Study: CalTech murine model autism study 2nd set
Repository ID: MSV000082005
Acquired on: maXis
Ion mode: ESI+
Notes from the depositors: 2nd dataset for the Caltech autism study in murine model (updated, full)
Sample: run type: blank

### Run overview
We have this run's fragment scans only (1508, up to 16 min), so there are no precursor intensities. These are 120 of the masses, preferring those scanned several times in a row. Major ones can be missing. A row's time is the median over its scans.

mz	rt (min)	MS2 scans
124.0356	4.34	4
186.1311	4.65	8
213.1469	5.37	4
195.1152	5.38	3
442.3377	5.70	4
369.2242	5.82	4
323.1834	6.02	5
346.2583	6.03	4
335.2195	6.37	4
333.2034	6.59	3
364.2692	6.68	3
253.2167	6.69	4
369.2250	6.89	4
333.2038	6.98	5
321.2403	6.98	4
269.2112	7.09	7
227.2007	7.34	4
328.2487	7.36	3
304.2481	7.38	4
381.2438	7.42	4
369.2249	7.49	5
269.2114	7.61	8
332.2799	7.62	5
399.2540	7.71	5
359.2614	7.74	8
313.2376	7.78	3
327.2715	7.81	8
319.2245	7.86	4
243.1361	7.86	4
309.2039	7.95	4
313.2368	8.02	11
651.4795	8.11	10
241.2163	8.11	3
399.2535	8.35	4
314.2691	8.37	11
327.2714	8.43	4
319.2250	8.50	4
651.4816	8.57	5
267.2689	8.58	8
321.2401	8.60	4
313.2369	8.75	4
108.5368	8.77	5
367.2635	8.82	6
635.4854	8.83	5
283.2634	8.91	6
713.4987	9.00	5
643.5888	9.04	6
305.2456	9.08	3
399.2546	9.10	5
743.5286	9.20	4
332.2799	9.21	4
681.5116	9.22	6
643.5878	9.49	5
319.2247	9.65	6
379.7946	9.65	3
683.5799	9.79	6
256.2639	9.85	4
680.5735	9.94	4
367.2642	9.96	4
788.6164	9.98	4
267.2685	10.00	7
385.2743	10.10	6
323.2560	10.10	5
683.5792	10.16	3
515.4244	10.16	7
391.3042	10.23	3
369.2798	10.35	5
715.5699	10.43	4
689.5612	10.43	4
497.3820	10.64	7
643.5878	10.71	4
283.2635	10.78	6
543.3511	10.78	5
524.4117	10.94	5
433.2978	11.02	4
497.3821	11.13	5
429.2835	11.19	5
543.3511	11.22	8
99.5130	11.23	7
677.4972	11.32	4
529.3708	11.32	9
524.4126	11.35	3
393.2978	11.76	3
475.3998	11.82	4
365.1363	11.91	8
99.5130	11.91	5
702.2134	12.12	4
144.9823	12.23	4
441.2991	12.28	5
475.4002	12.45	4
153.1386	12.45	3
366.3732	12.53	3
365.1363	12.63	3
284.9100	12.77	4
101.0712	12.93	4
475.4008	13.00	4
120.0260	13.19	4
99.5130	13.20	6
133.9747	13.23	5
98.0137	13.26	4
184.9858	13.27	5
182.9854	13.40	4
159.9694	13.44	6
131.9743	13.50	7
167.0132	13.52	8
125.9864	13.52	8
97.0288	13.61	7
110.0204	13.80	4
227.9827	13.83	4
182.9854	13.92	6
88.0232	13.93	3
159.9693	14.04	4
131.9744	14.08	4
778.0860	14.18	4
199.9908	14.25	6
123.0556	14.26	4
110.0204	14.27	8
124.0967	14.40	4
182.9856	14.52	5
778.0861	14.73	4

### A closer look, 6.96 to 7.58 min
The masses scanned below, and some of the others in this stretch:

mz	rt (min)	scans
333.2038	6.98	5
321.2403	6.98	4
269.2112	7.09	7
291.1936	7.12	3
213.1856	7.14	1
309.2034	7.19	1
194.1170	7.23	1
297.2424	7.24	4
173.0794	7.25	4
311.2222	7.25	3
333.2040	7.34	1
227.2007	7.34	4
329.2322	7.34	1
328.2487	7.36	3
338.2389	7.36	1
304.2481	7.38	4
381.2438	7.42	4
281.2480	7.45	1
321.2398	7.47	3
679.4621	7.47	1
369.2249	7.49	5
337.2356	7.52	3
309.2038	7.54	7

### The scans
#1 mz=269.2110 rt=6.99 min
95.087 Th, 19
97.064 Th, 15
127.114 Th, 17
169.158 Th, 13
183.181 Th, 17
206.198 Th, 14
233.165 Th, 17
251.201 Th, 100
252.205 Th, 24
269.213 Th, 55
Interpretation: Ion formula C16H29O3+; adduct and structure open. Confidence 0.96.
Peak assignments:
  m/z 269.213 C16H29O3+ (precursor)
  m/z 251.201 C16H27O2+ loss of H2O
  m/z 97.064 C6H9O+ loss of C10H20O2
  m/z 95.087 C7H11+ loss of C9H18O3

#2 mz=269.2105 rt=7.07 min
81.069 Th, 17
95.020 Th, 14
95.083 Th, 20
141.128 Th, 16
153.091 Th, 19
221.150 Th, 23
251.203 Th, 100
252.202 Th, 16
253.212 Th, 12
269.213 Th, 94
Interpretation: Best ion formula, uncertain: C16H29O3+.

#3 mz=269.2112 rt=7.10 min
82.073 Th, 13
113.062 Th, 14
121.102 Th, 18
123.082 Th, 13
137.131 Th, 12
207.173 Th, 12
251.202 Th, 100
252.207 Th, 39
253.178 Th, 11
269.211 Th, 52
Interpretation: Ion formula C16H29O3+; adduct and structure open. Confidence 0.97.
Peak assignments:
  m/z 269.211 C16H29O3+ (precursor)
  m/z 251.202 C16H27O2+ loss of H2O
  m/z 207.173 C14H23O+ loss of C2H6O2
  m/z 121.102 C9H13+ loss of C7H16O3

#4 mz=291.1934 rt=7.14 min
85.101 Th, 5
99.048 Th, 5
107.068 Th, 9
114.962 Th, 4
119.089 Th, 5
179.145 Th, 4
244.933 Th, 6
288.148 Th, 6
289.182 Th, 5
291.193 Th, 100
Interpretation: Ion formula C16H28NaO3+; adduct and structure open. Another ion of the same compound would help confirm this.

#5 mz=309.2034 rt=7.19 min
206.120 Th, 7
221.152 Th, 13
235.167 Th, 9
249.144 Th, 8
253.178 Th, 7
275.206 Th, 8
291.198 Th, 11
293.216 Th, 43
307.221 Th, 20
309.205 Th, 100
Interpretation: Not annotated.

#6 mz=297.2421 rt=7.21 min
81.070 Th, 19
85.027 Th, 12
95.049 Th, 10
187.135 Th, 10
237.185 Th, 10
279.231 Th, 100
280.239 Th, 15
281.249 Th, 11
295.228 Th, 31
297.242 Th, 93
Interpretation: C18H33O3+; most likely C18H32O3 as [M+H]+. No structure assigned. Confidence 0.84.
Peak assignments:
  m/z 297.242 C18H33O3+ (precursor)
  m/z 279.231 C18H31O2+ loss of H2O
  m/z 237.185 C15H25O2+ loss of C3H8O
  m/z 95.049 C6H7O+
  m/z 81.070 C6H9+

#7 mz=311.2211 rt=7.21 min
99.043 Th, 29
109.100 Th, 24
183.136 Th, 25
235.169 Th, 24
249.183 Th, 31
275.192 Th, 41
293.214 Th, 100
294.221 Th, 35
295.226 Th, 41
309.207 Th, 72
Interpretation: Formula candidates: C18H31O4+ 0.93. Under C18H31O4+: fragment formulas: 293.214 C18H29O3+, 235.169 C15H23O2+, 99.043 C5H7O2+.

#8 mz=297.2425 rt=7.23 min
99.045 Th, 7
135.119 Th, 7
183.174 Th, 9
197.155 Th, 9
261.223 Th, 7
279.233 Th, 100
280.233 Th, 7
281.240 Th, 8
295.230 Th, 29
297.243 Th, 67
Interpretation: C18H33O3+; most likely C18H32O3 as [M+H]+. No structure assigned. Confidence 0.77.
Peak assignments:
  m/z 297.243 C18H33O3+ (precursor)
  m/z 279.233 C18H31O2+ loss of H2O
  m/z 261.223 C18H29O+ loss of 2 H2O
  m/z 197.155 C12H21O2+ loss of C6H12O
  m/z 183.174 C12H23O+ loss of C6H10O2
  m/z 99.045 C5H7O2+ loss of C13H26O

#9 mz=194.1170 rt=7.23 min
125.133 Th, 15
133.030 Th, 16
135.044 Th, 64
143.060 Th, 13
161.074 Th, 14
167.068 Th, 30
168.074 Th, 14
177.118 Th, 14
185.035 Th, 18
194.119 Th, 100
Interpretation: Best ion formula, uncertain: C11H16NO2+. Much of the strong signal is not assigned to this ion.

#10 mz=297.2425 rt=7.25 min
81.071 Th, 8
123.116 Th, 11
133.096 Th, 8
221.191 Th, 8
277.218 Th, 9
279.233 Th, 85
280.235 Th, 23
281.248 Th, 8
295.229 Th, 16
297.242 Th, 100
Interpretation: Ion formula C18H33O3+; adduct and structure open. Confidence 0.98.
Peak assignments:
  m/z 297.242 C18H33O3+ (precursor)
  m/z 279.233 C18H31O2+ loss of H2O
  m/z 221.191 C15H25O+ loss of C3H8O2
  m/z 123.116 C9H15+ loss of C9H18O3
  m/z 81.071 C6H9+

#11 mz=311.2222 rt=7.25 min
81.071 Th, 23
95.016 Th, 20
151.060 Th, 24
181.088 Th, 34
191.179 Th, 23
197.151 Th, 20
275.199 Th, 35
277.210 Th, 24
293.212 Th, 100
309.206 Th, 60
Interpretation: C18H31O4+; most likely C18H30O4 as [M+H]+. No structure assigned.

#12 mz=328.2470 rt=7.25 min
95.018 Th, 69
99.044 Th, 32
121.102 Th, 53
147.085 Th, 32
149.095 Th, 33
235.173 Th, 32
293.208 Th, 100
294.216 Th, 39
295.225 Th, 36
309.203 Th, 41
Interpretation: Best ion formula, uncertain: C18H34NO4+. This scan alone may not settle the call. Much of the strong signal is not assigned to this ion.

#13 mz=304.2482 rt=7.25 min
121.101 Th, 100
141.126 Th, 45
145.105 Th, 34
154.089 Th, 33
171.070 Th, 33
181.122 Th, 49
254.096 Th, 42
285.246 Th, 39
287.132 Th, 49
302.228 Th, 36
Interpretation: No annotation.

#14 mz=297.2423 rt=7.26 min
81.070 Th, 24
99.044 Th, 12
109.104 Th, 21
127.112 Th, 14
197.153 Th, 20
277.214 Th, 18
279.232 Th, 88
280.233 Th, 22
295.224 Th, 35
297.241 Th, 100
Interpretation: Ion formula C18H33O3+; adduct and structure open. Confidence 1.00. Class: Fatty Acyls.
Peak assignments:
  m/z 297.241 C18H33O3+ (precursor)
  m/z 279.232 C18H31O2+ loss of H2O
  m/z 197.153 C12H21O2+ loss of C6H12O
  m/z 127.112 C8H15O+ loss of C10H18O2
  m/z 99.044 C5H7O2+ loss of C13H26O
  m/z 81.070 C6H9+

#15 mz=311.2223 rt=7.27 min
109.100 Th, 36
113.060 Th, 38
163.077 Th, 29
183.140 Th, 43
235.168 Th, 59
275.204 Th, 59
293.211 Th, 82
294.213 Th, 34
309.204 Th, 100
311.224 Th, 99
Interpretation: Best ion formula, uncertain: C18H31O4+. This scan alone may not settle the call.

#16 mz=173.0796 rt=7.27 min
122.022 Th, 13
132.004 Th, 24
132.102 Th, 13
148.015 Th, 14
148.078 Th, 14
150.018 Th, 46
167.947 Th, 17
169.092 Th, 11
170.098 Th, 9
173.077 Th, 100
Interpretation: Best ion formula, uncertain: C6H14NaO4+. The call may need more than this one scan. Much of the strong signal is not assigned to this ion.

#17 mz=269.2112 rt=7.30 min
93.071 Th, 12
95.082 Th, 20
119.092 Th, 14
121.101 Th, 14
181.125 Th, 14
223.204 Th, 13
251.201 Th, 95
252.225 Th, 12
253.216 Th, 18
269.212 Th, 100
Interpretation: Ion formula C16H29O3+; adduct and structure open.

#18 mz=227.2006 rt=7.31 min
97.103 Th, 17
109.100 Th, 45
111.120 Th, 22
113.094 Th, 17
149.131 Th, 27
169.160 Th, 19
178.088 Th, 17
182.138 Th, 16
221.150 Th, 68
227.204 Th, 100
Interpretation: Fragments with one fitting formula: 169.160 C11H21O+, 97.103 C7H13+.

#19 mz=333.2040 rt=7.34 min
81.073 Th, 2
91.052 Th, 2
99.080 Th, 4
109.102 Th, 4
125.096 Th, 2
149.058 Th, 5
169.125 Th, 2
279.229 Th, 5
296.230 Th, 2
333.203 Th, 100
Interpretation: Best ion formula, uncertain: C18H30NaO4+. Another ion of the same compound would help confirm this.

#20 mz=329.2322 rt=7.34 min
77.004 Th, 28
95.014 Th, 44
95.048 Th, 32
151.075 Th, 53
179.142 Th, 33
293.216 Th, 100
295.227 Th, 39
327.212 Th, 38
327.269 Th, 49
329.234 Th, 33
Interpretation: Best ion formula, uncertain: C18H33O5+.

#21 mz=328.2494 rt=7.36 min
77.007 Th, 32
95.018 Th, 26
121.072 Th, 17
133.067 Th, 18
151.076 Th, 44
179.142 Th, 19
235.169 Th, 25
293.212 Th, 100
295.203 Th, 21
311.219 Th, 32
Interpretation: Best ion formula, uncertain: C18H34NO4+.

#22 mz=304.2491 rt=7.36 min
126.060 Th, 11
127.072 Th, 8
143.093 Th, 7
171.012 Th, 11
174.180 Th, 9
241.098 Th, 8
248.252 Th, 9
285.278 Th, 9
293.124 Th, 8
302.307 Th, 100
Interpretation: No annotation.

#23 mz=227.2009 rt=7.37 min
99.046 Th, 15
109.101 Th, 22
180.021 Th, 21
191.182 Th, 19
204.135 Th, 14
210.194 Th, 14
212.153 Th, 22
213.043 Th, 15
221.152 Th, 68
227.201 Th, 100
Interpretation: Best ion formula, uncertain: C14H27O2+. Much of the strong signal is not assigned to this ion.

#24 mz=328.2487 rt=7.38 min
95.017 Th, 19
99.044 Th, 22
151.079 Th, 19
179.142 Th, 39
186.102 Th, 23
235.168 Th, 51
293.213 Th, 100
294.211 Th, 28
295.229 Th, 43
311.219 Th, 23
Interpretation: C18H34NO4+; most likely C18H30O4 as [M+NH4]+. No structure assigned.

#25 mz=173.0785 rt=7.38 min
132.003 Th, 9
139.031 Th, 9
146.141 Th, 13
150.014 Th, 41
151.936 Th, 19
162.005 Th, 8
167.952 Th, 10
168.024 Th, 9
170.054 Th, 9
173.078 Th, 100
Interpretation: No annotation.

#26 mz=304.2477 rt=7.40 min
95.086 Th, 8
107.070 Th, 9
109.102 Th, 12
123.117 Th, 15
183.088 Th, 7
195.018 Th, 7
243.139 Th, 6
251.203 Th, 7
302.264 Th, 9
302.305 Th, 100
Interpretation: Fragments with one fitting formula: 107.070 C4H11O3+, 95.086 C7H11+.

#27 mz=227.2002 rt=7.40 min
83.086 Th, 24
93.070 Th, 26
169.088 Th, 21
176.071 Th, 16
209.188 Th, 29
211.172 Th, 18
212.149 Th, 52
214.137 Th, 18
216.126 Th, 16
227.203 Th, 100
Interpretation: Best ion formula, uncertain: C14H27O2+. Much of the strong signal is not assigned to this ion.

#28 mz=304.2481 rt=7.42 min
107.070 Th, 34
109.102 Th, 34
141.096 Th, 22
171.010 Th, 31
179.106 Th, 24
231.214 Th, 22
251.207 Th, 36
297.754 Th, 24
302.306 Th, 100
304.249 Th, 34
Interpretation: Fragments with one fitting formula: 107.070 C4H11O3+.

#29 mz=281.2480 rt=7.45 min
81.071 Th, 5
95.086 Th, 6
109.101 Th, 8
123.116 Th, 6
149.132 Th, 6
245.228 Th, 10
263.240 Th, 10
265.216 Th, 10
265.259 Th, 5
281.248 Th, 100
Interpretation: Ion formula C18H33O2+; adduct and structure open.

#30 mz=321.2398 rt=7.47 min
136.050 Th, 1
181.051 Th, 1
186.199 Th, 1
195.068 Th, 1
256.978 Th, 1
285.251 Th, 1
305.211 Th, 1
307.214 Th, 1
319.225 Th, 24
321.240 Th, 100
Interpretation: Ion formula C18H34NaO3+; adduct and structure open. Another ion of the same compound would help confirm this.

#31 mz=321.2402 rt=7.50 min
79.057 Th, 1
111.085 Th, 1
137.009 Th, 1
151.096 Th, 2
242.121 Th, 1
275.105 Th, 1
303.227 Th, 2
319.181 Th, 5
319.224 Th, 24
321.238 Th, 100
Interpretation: Best ion formula, uncertain: C18H34NaO3+. Another ion of the same compound would help confirm this.

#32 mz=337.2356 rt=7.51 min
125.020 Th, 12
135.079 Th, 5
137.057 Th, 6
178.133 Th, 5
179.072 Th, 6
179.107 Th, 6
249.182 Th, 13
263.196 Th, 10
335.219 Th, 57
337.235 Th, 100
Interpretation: Not annotated.

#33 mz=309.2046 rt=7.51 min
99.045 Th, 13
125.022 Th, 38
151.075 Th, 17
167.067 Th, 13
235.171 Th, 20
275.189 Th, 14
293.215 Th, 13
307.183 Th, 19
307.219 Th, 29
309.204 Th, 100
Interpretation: Fragments with one fitting formula: 99.045 C5H7O2+.

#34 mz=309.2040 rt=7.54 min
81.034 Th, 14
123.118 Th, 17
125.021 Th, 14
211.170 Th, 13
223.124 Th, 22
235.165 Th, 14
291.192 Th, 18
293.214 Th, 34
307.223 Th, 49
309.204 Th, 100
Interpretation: Losses from the precursor: H2O to 291.192. Fragments with one fitting formula: 123.118 C9H15+, 81.034 C5H5O+.

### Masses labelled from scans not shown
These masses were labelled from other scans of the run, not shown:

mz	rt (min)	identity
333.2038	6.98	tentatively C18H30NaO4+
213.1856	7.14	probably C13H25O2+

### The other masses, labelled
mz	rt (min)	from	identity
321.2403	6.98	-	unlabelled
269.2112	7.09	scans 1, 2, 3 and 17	C16H29O3+
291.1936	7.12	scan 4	probably C16H28NaO3+
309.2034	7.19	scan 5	unlabelled
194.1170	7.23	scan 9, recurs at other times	tentatively C11H16NO2+ (the spectrum may be mixed) (perhaps background, or a peak's tail)
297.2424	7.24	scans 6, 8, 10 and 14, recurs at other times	probably C18H32O3 [M+H]+ (perhaps background, or a peak's tail)
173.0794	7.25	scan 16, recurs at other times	tentatively C6H14NaO4+ (the spectrum may be mixed) (perhaps background, or a peak's tail)
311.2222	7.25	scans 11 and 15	probably C18H30O4 [M+H]+
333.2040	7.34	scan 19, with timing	probably [M+Na]+ of the molecule that gives 328.2487 (C18H30O4)
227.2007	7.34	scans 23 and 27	tentatively C14H27O2+ (the spectrum may be mixed)
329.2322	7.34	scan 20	tentatively C18H33O5+
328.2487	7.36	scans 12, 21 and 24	probably C18H30O4 [M+NH4]+
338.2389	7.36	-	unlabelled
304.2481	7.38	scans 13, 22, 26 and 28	unlabelled
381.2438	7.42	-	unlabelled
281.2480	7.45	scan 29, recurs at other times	probably C18H33O2+ (perhaps background, or a peak's tail)
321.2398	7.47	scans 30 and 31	probably C18H34NaO3+
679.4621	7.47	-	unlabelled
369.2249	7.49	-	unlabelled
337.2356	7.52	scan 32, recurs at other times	unlabelled (perhaps background, or a peak's tail)
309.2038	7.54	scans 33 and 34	unlabelled

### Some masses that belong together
- At 7.36 min, 2 masses probably come from one molecule, C18H30O4: 328.2487 [M+NH4]+ and 333.2040 [M+Na]+.